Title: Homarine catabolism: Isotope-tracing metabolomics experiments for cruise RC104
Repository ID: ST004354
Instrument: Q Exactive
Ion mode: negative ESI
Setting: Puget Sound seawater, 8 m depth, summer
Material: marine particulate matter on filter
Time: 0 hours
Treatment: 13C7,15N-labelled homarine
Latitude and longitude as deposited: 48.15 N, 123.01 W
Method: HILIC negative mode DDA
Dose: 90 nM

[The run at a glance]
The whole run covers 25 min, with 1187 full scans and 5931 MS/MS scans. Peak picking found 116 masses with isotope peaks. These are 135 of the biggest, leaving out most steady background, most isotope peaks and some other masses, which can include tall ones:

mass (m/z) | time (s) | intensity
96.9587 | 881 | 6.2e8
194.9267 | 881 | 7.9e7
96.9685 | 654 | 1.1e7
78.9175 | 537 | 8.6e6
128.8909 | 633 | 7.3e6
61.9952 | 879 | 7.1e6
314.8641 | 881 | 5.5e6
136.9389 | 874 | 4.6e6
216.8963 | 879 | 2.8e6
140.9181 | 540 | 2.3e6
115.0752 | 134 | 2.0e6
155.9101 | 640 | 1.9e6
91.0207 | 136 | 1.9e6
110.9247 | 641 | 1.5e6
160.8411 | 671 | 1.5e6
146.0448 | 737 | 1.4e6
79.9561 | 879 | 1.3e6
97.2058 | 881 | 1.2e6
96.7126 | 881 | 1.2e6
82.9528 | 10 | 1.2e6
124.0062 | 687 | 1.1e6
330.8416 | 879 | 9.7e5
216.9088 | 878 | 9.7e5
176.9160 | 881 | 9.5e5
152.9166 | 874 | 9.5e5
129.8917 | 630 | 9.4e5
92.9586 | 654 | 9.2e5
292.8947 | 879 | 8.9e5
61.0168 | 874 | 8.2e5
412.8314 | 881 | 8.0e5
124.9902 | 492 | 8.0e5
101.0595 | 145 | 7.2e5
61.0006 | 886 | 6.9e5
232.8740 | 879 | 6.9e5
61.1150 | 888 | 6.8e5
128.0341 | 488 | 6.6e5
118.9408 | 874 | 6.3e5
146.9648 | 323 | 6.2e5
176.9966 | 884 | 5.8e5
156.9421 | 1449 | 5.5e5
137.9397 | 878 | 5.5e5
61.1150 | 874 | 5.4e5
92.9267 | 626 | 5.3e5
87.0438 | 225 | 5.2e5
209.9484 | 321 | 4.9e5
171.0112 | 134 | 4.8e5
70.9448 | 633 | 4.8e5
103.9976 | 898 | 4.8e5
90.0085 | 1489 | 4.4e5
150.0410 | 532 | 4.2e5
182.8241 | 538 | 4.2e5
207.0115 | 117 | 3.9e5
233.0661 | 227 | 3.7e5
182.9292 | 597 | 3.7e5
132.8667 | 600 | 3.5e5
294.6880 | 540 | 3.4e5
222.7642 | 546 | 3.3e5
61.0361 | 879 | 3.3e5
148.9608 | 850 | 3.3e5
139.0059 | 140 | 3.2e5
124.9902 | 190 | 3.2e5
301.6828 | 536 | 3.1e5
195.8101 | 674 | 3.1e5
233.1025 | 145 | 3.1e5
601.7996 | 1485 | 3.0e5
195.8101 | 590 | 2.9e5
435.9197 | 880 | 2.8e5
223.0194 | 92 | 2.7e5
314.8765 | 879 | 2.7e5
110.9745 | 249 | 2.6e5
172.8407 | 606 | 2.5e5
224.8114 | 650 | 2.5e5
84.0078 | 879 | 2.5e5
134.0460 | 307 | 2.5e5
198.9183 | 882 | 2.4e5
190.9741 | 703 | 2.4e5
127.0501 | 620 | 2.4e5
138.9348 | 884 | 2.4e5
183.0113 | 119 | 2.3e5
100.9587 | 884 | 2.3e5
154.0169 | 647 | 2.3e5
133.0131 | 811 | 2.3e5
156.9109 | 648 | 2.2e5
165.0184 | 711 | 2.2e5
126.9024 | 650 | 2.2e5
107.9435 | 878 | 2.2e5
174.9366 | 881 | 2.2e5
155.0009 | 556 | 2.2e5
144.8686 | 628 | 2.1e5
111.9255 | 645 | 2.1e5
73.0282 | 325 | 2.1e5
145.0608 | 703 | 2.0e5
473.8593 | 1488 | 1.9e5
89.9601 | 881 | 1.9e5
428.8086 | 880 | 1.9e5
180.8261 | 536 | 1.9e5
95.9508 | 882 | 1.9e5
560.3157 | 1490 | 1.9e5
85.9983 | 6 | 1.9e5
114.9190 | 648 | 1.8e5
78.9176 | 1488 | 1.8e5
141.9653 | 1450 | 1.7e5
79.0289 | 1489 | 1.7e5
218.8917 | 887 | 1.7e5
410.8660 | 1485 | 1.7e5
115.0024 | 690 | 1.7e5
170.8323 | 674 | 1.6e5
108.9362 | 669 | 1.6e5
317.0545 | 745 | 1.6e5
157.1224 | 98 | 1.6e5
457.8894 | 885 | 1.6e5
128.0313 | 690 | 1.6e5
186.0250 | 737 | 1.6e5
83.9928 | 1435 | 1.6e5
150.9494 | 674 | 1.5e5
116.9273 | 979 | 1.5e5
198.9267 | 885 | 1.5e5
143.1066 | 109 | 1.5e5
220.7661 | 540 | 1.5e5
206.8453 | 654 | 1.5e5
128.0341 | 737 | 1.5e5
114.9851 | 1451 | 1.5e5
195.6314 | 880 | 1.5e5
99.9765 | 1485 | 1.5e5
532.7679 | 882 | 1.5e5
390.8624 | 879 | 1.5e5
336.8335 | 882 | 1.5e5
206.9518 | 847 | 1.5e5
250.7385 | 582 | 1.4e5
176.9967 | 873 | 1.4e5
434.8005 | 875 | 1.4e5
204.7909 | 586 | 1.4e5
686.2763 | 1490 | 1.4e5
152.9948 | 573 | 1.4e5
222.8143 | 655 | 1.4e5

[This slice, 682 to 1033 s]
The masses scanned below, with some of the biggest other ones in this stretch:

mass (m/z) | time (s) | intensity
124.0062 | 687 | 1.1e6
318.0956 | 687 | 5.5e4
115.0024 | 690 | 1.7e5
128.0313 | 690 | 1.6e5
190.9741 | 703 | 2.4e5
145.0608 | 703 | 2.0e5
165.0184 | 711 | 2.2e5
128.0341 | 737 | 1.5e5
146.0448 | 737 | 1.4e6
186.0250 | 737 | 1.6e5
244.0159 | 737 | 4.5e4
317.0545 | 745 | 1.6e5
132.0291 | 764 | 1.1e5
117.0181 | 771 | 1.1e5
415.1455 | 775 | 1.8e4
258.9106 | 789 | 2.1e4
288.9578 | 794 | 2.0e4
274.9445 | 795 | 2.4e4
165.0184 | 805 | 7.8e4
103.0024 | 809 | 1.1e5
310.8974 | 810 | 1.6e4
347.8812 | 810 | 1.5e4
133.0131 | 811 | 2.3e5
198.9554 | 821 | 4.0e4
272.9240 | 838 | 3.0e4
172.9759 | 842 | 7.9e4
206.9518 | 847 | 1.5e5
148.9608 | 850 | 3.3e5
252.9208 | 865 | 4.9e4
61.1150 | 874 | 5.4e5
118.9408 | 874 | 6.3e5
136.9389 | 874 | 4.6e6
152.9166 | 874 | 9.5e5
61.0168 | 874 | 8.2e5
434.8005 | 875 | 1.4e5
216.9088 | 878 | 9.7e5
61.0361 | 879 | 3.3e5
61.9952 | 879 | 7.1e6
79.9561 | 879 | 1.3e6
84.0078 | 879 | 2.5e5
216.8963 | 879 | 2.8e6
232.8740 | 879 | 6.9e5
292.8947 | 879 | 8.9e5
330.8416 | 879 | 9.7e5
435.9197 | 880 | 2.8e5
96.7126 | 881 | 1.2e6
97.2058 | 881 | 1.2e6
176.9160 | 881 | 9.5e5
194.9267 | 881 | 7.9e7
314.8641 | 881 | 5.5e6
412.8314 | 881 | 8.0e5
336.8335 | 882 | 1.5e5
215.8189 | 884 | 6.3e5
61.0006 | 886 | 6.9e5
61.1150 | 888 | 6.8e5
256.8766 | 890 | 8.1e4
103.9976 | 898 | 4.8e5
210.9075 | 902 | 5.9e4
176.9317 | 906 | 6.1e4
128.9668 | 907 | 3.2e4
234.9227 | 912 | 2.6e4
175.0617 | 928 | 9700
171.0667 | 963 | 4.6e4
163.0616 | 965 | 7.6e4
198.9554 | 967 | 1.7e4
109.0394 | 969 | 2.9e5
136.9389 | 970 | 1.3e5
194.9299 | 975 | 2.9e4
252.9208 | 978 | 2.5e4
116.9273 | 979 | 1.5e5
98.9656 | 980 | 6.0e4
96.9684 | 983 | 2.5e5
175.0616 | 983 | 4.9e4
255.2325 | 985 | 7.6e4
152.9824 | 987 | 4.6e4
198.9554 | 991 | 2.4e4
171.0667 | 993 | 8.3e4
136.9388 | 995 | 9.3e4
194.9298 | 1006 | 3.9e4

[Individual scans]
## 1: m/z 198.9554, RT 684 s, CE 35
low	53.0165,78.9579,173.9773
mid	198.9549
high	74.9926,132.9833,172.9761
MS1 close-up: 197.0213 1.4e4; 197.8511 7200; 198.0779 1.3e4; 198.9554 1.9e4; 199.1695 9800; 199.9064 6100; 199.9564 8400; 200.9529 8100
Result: Reads as inorganic or metal-containing ion. (p = 0.80)

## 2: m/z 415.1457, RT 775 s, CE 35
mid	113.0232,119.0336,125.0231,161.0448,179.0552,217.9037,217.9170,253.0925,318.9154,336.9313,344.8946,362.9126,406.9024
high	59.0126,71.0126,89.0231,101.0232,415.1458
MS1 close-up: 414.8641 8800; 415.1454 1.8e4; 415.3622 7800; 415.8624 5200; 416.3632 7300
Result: Tentative composition C15H27O13-.

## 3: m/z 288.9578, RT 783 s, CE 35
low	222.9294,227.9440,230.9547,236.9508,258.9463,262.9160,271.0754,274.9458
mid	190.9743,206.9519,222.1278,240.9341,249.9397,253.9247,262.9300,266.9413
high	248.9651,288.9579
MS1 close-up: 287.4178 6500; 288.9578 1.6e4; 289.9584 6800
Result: Reads as inorganic or metal-containing ion. (p = 0.80)

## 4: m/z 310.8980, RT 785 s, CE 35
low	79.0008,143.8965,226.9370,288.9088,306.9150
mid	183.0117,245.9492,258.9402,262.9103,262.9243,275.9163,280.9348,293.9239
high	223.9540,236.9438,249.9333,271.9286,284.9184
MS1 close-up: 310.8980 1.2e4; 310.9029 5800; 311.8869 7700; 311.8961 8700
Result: Reads as inorganic or metal-containing ion. (p = 0.80)

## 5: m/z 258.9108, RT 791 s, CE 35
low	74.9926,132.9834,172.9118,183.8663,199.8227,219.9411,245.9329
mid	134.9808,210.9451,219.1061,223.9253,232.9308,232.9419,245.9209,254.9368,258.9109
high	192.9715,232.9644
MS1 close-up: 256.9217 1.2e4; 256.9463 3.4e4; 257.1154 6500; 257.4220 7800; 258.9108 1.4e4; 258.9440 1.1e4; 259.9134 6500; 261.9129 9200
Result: Reads as inorganic or metal-containing ion. (p = 0.80)

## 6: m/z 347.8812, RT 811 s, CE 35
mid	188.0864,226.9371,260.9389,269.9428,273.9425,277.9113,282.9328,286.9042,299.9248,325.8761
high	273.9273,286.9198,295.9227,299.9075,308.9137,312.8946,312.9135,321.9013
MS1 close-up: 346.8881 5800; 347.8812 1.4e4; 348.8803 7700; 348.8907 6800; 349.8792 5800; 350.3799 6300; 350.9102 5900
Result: Reads as inorganic or metal-containing ion. (p = 0.65)

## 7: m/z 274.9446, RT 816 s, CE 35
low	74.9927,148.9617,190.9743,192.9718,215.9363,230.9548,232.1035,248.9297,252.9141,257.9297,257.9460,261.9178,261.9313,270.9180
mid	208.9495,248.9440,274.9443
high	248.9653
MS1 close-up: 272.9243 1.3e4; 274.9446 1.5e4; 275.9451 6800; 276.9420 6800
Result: Reads as inorganic or metal-containing ion. (p = 0.80)

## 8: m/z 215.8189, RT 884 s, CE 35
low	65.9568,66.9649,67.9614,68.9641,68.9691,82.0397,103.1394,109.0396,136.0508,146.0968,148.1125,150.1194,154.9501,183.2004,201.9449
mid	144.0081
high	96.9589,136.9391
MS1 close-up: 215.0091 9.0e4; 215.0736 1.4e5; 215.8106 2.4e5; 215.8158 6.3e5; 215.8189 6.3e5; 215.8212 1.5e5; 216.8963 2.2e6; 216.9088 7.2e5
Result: Reads as inorganic or metal-containing ion. (p = 0.65) The spectrum may be mixed.

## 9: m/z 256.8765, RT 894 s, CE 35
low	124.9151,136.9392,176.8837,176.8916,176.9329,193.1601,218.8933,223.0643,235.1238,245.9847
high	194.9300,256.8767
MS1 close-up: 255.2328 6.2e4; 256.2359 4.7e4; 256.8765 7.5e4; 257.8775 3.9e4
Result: Reads as inorganic or metal-containing ion. (p = 0.65)

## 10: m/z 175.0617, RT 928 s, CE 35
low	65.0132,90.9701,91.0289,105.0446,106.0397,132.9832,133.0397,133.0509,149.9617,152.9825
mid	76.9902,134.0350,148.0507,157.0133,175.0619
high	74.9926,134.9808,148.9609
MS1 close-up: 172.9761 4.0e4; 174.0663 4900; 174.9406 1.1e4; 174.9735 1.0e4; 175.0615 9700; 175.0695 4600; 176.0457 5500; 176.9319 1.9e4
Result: Tentative composition C7H11O5-. Much of the strong signal is not assigned to this ion. The spectrum may be mixed.

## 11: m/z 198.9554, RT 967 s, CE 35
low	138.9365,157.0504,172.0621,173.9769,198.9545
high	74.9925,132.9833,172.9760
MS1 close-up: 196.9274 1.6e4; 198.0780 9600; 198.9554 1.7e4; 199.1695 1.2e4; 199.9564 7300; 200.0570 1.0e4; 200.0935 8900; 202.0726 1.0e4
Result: Reads as inorganic or metal-containing ion. (p = 0.80)

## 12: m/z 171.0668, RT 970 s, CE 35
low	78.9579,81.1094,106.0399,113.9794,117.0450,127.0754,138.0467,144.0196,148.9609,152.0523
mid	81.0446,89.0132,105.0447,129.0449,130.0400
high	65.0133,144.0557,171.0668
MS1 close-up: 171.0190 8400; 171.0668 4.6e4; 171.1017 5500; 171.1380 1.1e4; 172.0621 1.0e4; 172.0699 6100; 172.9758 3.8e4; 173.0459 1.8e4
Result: Tentative composition C9H7N4-. Possibly formed in the source.

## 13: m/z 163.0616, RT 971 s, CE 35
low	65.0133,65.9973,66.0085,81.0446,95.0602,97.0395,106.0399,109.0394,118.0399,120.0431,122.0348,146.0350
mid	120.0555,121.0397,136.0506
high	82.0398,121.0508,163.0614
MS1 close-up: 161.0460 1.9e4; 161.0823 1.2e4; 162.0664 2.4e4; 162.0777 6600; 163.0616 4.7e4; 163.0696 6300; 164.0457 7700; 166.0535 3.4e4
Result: Losses from the precursor: HCN to 136.0506, C2H2O to 121.0508, HNCO to 120.0555. Small ions: 121.0508 C4H9O4-.

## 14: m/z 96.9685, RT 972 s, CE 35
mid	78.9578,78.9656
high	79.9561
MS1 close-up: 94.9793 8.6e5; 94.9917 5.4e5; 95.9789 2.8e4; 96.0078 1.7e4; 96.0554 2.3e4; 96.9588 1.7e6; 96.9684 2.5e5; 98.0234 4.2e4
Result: Reads as inorganic or metal-containing ion. A better scan would help confirm this. (p = 0.78) The spectrum may be mixed.

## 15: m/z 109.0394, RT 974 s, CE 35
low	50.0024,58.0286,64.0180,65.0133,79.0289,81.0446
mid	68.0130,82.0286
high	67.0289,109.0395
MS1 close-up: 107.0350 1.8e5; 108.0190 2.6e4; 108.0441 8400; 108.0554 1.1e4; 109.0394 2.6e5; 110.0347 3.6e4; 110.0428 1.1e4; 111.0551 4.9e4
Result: Losses from the precursor: HCN to 82.0286, C2H2O to 67.0289.

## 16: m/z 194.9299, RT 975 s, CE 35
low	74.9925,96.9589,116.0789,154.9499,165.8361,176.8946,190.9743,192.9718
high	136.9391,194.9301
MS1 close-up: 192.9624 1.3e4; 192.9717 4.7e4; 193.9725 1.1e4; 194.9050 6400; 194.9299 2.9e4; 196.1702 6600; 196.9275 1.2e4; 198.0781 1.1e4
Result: Reads as inorganic or metal-containing ion. (p = 0.80)

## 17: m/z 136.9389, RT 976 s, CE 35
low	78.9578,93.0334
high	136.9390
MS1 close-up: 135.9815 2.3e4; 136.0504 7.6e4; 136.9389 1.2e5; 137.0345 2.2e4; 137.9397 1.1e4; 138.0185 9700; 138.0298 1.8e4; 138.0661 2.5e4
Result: Reads as inorganic or metal-containing ion. A better scan would help confirm this. (p = 0.78)

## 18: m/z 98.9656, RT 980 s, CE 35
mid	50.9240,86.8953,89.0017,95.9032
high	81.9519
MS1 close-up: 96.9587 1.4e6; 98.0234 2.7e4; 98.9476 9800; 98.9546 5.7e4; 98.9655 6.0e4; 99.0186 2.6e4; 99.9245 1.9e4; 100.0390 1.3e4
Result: Reads as inorganic or metal-containing ion. (p = 0.65) The spectrum may be mixed.

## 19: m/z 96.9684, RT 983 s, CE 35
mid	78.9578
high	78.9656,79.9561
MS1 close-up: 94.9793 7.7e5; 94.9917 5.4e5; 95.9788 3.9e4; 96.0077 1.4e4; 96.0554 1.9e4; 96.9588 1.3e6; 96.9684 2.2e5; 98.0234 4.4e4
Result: Reads as inorganic or metal-containing ion. A better scan would help confirm this. (p = 0.78) The spectrum may be mixed.

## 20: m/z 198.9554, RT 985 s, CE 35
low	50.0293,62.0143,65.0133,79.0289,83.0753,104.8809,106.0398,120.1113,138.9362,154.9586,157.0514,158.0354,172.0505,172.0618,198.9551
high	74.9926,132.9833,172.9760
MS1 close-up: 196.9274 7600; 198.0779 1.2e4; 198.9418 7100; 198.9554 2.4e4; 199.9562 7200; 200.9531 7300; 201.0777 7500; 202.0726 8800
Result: Reads as inorganic or metal-containing ion. (p = 0.80)

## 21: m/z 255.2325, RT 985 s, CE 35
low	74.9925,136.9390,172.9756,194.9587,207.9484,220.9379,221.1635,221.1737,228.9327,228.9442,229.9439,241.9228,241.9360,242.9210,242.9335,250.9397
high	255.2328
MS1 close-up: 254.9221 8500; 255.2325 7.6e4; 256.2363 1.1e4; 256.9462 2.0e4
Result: Ion formula C16H31O2-; adduct and structure open.

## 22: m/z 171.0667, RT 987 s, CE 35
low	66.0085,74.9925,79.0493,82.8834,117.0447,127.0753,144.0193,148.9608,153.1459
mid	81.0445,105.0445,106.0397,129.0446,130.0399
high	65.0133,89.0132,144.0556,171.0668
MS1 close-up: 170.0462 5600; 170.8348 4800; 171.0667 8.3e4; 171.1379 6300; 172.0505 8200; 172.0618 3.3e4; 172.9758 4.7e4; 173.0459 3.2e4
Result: Losses from the precursor: HCN to 144.0556.

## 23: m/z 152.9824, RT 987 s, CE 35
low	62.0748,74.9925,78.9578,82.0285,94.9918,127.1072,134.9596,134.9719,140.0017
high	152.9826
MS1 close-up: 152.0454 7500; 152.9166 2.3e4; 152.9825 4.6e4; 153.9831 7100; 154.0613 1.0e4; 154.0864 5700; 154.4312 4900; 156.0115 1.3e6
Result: Tentative composition C6HO5-. Possibly formed in the source.

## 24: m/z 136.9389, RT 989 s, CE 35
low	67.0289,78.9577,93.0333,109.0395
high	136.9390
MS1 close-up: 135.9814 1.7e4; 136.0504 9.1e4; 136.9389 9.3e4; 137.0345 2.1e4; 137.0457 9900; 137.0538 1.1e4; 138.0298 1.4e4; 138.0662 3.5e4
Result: Reads as inorganic or metal-containing ion. A better scan would help confirm this. (p = 0.78)

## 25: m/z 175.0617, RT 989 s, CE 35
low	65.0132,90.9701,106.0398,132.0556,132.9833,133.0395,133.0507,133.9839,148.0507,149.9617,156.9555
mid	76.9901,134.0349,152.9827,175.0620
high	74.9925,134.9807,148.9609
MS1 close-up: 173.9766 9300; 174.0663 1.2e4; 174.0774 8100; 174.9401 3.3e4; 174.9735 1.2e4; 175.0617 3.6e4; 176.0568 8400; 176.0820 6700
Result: Tentative composition C7H11O5-. Much of the strong signal is not assigned to this ion. The spectrum may be mixed.

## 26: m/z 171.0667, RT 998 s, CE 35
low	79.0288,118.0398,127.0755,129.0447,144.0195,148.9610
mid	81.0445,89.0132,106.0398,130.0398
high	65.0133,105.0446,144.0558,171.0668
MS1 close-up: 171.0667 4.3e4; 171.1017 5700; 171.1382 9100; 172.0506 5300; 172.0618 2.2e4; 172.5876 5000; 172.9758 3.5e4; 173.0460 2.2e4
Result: Tentative composition C9H7N4-. This spectrum alone may not be enough to confirm it.

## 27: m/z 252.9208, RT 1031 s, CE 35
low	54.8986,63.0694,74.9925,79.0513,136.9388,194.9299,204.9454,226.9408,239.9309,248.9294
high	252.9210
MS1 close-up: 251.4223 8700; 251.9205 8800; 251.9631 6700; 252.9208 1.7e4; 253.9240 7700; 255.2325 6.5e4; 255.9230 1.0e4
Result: Reads as inorganic or metal-containing ion. (p = 0.80)

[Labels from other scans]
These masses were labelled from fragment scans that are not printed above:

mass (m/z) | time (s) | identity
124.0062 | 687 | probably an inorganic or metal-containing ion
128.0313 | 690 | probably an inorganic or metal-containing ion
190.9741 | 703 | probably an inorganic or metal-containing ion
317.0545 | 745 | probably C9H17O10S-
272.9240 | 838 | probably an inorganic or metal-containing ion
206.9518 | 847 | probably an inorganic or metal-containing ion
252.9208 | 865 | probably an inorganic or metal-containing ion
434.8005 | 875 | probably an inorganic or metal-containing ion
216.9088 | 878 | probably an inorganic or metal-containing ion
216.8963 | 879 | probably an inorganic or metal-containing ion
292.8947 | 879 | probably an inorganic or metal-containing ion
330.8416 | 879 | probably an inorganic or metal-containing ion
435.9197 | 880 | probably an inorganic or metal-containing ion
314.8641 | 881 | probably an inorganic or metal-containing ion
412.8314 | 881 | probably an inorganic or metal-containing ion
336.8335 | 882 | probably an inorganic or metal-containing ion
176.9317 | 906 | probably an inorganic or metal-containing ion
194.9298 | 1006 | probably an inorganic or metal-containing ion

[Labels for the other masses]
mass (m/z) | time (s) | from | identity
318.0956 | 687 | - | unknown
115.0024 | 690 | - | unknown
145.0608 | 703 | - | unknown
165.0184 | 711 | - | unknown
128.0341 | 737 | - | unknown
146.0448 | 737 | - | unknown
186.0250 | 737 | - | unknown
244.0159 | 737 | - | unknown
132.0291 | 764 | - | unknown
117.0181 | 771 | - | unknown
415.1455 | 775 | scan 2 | tentatively C15H27O13-
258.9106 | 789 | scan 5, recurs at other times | probably an inorganic or metal-containing ion (perhaps background, or a peak's tail)
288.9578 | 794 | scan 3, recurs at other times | probably an inorganic or metal-containing ion (perhaps background, or a peak's tail)
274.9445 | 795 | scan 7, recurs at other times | probably an inorganic or metal-containing ion (perhaps background, or a peak's tail)
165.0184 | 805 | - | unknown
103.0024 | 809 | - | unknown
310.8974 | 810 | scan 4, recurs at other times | probably an inorganic or metal-containing ion (perhaps background, or a peak's tail)
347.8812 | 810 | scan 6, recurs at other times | probably an inorganic or metal-containing ion (perhaps background, or a peak's tail)
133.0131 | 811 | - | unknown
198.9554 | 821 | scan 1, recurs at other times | probably an inorganic or metal-containing ion (perhaps background, or a peak's tail)
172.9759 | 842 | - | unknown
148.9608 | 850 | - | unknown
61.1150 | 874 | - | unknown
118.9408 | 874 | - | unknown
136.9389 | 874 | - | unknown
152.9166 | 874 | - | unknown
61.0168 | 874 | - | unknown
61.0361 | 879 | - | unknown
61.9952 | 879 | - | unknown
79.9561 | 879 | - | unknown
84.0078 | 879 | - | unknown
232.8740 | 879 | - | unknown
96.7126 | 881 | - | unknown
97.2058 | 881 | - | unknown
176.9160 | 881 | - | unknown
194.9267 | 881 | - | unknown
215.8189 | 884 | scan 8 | probably an inorganic or metal-containing ion
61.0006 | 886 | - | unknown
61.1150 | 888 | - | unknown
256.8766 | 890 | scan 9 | probably an inorganic or metal-containing ion
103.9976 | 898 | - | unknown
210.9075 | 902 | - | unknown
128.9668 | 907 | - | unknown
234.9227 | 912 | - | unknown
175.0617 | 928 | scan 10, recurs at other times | tentatively C7H11O5- (the spectrum may be mixed) (perhaps background, or a peak's tail)
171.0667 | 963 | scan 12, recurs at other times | tentatively C9H7N4- (perhaps background, or a peak's tail)
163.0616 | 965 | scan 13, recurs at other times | unknown (perhaps background, or a peak's tail)
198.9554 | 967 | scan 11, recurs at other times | probably an inorganic or metal-containing ion (perhaps background, or a peak's tail)
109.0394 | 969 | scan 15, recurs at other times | unknown (perhaps background, or a peak's tail)
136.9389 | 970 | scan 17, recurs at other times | probably an inorganic or metal-containing ion (perhaps background, or a peak's tail)
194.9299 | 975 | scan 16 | probably an inorganic or metal-containing ion
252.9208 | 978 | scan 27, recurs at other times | probably an inorganic or metal-containing ion (perhaps background, or a peak's tail)
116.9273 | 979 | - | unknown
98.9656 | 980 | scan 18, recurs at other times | probably an inorganic or metal-containing ion (perhaps background, or a peak's tail)
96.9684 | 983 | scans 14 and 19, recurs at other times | probably an inorganic or metal-containing ion (perhaps background, or a peak's tail)
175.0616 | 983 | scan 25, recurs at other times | tentatively C7H11O5- (the spectrum may be mixed) (perhaps background, or a peak's tail)
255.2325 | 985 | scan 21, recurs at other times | probably C16H31O2- (perhaps background, or a peak's tail)
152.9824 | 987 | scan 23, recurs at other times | tentatively C6HO5- (perhaps background, or a peak's tail)
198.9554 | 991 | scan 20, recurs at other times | probably an inorganic or metal-containing ion (perhaps background, or a peak's tail)
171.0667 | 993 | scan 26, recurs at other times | tentatively C9H7N4- (perhaps background, or a peak's tail)
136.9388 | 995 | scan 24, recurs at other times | probably an inorganic or metal-containing ion (perhaps background, or a peak's tail)